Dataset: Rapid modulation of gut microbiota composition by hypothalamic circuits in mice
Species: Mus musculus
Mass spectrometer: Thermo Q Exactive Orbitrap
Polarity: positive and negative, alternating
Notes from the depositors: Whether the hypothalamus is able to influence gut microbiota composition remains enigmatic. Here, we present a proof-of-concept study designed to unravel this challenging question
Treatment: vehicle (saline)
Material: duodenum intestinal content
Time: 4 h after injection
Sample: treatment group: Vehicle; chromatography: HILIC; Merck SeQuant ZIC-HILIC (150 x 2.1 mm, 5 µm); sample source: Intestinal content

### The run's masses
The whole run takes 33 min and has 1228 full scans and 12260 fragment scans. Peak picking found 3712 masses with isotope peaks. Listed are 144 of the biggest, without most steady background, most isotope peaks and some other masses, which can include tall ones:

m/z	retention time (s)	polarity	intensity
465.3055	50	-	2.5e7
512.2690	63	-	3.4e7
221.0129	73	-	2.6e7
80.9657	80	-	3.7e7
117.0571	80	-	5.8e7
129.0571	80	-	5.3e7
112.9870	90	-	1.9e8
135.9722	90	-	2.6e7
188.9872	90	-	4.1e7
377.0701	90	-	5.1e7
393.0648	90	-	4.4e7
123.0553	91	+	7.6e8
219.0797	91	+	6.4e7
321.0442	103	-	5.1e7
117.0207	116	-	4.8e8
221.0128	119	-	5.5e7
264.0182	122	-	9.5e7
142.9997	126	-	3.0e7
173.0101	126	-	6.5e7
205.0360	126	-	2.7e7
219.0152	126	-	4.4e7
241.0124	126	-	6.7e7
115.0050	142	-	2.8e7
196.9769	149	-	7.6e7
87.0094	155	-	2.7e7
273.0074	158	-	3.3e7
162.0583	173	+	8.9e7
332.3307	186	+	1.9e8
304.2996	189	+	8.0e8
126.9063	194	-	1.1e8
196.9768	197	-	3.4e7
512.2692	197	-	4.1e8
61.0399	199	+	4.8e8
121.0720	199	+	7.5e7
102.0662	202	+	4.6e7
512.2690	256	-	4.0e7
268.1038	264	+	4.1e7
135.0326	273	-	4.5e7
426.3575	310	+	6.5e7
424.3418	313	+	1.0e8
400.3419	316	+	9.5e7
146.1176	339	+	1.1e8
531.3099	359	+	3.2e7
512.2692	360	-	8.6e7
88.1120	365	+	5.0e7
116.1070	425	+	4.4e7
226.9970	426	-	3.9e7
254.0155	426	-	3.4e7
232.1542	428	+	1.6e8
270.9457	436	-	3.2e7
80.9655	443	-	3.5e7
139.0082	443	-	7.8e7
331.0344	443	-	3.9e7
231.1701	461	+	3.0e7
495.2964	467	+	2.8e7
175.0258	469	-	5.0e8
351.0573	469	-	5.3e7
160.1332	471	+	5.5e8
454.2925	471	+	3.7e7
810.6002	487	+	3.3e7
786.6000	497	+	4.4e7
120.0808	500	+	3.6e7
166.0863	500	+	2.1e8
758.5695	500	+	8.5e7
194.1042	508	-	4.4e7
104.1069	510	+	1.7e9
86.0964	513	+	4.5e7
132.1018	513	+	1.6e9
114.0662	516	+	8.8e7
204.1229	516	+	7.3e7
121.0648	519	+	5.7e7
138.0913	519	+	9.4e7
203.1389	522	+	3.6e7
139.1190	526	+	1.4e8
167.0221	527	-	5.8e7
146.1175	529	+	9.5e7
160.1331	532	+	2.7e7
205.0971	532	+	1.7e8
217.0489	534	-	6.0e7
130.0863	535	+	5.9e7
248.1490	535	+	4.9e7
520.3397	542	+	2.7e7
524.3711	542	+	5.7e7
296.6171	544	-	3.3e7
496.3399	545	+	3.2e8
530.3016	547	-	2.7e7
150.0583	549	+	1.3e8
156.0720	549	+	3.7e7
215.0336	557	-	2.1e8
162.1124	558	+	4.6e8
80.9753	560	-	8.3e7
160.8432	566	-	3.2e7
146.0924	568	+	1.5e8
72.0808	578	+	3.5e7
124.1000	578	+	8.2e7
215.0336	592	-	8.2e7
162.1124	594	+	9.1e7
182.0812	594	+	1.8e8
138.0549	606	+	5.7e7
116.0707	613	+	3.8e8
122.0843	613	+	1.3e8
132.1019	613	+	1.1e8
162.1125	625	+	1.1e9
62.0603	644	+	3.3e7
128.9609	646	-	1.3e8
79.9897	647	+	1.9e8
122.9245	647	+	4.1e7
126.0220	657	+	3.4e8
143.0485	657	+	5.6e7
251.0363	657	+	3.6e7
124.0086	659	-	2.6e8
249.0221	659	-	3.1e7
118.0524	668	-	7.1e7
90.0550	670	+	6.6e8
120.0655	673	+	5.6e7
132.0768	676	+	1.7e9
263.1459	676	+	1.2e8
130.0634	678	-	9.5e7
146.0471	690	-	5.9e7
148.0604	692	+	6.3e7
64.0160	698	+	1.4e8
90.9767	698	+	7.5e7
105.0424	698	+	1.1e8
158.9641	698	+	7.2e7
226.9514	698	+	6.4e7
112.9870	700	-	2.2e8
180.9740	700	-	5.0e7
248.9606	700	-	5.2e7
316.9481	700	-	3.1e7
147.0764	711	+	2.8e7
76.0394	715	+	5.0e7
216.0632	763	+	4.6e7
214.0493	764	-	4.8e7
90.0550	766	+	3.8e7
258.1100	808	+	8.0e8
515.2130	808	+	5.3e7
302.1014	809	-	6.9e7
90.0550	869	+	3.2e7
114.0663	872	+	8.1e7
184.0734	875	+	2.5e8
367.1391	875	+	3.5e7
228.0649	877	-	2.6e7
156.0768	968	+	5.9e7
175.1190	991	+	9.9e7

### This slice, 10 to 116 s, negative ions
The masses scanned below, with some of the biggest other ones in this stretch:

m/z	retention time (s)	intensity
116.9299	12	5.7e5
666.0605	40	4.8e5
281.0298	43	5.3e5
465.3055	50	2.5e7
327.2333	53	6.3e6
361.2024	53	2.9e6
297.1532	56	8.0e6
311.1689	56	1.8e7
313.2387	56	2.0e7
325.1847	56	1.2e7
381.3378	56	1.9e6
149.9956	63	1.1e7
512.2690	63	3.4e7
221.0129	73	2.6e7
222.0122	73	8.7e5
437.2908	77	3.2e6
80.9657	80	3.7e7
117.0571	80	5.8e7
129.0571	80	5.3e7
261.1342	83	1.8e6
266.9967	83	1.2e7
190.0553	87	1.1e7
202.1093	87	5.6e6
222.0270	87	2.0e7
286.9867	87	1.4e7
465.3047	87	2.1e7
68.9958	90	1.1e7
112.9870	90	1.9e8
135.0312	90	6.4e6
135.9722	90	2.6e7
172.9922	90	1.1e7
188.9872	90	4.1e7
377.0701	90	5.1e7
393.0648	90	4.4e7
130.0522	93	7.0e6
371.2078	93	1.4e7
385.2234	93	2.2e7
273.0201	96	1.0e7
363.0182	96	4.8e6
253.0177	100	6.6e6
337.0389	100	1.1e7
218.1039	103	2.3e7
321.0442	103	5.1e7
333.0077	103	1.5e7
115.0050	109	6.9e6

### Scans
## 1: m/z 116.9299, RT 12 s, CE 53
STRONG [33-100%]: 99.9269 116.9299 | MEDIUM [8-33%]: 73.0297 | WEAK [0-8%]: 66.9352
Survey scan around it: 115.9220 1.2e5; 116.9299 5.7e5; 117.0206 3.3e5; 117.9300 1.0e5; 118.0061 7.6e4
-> Likely inorganic or metal-containing ion.

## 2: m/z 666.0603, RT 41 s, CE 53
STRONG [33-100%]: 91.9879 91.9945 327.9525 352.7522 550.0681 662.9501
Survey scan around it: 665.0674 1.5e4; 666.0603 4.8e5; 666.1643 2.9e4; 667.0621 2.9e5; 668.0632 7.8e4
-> Likely inorganic or metal-containing ion.

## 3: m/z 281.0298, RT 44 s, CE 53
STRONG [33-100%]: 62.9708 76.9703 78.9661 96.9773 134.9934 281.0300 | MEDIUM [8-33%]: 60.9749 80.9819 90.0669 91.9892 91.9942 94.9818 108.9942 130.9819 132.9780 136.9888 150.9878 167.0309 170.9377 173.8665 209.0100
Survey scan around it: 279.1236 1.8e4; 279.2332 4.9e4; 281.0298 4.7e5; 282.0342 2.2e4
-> Likely inorganic or metal-containing ion.

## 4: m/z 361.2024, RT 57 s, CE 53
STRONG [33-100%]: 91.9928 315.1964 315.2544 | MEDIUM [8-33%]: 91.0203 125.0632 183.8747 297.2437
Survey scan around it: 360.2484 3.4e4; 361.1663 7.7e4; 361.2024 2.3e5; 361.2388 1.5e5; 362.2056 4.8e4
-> Best ion formula, uncertain: C21H29O5-. Much of the strong signal is not assigned to this ion. The spectrum may be mixed.

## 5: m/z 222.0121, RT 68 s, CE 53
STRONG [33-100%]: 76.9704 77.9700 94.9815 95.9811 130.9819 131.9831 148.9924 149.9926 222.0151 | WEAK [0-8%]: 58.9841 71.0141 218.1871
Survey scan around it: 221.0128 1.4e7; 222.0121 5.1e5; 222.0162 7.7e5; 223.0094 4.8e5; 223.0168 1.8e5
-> Likely inorganic or metal-containing ion. The spectrum may be mixed.

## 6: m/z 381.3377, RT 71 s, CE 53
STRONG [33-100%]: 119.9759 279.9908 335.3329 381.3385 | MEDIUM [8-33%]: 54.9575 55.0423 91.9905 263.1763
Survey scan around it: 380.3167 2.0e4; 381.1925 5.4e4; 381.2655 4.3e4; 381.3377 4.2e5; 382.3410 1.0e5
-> Best ion formula, uncertain: C24H45O3-. This scan alone may not settle the call.

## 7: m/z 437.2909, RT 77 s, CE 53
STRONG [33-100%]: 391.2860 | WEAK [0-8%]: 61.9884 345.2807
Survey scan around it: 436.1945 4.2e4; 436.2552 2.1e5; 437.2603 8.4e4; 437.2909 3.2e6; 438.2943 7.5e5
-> The ion is C25H41O6-. Likely class: Steroids and steroid derivatives.
Peak assignments:
- 345.2807: C23H37O2- (loss of C2H4O4)
- 391.2860: C24H39O4- (loss of CH2O2)

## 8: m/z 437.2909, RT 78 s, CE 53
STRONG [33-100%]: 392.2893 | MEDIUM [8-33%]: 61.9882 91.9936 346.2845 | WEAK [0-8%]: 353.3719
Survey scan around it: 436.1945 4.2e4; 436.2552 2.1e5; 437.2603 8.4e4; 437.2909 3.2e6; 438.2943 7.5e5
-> The ion is C25H41O6-. This scan alone may not settle the call.

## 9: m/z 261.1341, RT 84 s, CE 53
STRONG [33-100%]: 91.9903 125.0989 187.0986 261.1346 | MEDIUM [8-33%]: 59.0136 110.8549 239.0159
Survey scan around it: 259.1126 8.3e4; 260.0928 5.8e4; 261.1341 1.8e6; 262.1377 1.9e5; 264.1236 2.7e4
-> The ion is C12H21O6-.

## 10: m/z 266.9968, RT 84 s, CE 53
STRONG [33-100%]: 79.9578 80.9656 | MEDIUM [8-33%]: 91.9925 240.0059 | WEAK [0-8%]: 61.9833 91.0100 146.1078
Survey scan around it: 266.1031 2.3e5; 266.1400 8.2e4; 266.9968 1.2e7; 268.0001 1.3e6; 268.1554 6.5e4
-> The ion is C11H7O6S-.
Peak assignments:
- 80.9656: HO3S-

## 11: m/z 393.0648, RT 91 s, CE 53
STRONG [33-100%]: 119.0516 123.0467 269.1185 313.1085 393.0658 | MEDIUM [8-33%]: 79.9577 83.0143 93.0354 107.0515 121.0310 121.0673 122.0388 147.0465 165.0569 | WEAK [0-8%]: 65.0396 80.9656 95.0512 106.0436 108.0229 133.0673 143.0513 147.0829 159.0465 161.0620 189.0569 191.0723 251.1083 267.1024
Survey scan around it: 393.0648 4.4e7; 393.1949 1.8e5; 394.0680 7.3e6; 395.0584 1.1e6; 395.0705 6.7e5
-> C18H17O8S-; most likely C18H18O8S as [M-H]-. No structure assigned.

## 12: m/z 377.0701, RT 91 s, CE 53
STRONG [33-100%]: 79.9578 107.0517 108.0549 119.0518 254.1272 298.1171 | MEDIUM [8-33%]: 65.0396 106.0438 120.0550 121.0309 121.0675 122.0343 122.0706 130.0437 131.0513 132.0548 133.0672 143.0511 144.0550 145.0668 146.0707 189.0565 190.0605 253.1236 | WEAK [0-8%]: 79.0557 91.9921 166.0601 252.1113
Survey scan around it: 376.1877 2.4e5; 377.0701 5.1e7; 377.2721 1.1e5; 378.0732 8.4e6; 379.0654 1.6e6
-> C18H17O7S-; most likely C18H18O7S as [M-H]-. No structure assigned. Much of the strong signal is not assigned to this ion.

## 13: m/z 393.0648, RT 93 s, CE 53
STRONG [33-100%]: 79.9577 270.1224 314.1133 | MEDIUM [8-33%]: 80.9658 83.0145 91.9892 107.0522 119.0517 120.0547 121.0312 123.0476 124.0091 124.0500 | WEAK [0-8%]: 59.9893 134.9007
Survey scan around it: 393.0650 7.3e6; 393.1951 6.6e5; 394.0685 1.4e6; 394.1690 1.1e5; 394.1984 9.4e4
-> The ion is C18H17O8S-. This scan alone may not settle the call.

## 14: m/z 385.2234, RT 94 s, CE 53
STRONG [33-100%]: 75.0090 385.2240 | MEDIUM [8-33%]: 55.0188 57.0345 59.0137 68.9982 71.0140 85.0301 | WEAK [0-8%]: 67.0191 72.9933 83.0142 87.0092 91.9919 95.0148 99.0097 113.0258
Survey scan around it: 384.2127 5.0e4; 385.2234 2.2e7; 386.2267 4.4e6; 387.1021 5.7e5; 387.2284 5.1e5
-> Best ion formula, uncertain: C20H33O7-.
Peak assignments:
- 55.0188: C3H3O-
- 57.0345: C3H5O-
- 59.0137: C2H3O2-
- 67.0191: C4H3O-
- 68.9982: C3HO2-
- 71.0140: C3H3O2-
- 72.9933: C2HO3-
- 75.0090: C2H3O3-
- 83.0142: C4H3O2-
- 85.0301: C4H5O2-
- 87.0092: C3H3O3-
- 95.0148: C5H3O2-
- 99.0097: C4H3O3-
- 385.2240: C20H33O7- (precursor)

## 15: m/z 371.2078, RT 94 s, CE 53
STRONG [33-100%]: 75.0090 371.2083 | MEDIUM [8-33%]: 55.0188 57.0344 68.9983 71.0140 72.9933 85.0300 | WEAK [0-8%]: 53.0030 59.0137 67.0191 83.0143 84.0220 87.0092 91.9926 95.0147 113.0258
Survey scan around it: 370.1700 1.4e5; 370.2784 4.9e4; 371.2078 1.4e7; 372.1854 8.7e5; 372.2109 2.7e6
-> Best ion formula, uncertain: C19H31O7-.
Peak assignments:
- 55.0188: C3H3O-
- 57.0344: C3H5O-
- 59.0137: C2H3O2-
- 67.0191: C4H3O-
- 68.9983: C3HO2-
- 71.0140: C3H3O2-
- 72.9933: C2HO3-
- 75.0090: C2H3O3-
- 83.0143: C4H3O2-
- 85.0300: C4H5O2-
- 87.0092: C3H3O3-
- 371.2083: C19H31O7- (precursor)

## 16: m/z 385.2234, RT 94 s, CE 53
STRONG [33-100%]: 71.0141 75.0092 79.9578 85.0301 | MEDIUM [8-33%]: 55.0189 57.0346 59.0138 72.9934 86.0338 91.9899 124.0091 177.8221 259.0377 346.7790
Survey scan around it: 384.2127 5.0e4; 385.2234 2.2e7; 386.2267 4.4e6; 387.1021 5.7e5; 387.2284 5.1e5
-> Best ion formula, uncertain: C20H33O7-.
Peak assignments:
- 55.0189: C3H3O-
- 57.0346: C3H5O-
- 59.0138: C2H3O2-
- 71.0141: C3H3O2-
- 72.9934: C2HO3-
- 75.0092: C2H3O3-
- 85.0301: C4H5O2-

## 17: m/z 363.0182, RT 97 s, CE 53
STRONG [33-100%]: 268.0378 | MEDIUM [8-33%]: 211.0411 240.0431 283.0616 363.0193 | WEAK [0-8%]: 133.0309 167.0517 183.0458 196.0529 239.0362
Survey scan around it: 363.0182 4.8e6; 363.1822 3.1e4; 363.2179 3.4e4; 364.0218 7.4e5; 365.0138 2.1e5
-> C16H11O8S-; most likely C16H12O8S as [M-H]-. No structure assigned.
Peak assignments:
- 183.0458: C12H7O2-
- 211.0411: C13H7O3-
- 240.0431: C14H8O4-•
- 268.0378: C15H8O5-•
- 283.0616: C16H11O5- (loss of SO3)
- 363.0193: C16H11O8S- (precursor)

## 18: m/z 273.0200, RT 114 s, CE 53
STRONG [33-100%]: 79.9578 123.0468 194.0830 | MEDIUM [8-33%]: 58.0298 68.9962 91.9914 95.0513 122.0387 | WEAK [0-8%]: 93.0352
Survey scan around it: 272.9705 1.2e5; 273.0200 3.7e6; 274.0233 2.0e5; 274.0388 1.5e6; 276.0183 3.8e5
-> By mass alone: 93.0352 C6H5O-, 58.0298 C2H4NO-.

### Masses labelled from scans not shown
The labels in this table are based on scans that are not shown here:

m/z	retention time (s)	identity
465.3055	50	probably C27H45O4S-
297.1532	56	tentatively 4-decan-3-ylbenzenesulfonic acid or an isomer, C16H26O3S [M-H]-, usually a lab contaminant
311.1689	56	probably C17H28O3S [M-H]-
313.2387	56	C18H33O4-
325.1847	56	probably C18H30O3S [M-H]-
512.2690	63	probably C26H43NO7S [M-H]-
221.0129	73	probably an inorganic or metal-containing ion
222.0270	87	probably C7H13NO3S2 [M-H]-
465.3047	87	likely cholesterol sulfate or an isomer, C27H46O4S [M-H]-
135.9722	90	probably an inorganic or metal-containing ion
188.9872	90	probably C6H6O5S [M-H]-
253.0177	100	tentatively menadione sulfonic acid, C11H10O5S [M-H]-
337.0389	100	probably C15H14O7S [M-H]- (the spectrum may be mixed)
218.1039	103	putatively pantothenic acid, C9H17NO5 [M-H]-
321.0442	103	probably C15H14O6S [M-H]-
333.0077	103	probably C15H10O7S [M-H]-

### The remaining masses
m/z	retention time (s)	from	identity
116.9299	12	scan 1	probably an inorganic or metal-containing ion
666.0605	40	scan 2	probably an inorganic or metal-containing ion
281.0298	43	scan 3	probably an inorganic or metal-containing ion
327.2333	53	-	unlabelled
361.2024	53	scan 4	tentatively C21H29O5- (the spectrum may be mixed)
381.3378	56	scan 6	tentatively C24H45O3-
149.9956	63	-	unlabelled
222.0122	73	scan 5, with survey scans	probably an isotope peak of 221.0129
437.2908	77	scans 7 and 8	C25H41O6-
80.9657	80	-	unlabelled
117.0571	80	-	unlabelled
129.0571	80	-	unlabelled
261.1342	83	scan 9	probably C12H21O6-
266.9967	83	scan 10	C11H7O6S-
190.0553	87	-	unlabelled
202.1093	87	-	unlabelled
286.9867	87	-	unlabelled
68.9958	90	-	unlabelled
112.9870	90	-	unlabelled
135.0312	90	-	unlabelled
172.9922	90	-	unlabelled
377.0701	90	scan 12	probably C18H18O7S [M-H]- (the spectrum may be mixed)
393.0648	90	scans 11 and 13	probably C18H18O8S [M-H]-
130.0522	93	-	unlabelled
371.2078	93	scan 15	tentatively C19H31O7-
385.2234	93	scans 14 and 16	tentatively C20H33O7-
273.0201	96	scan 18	unlabelled
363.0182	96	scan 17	probably C16H12O8S [M-H]-
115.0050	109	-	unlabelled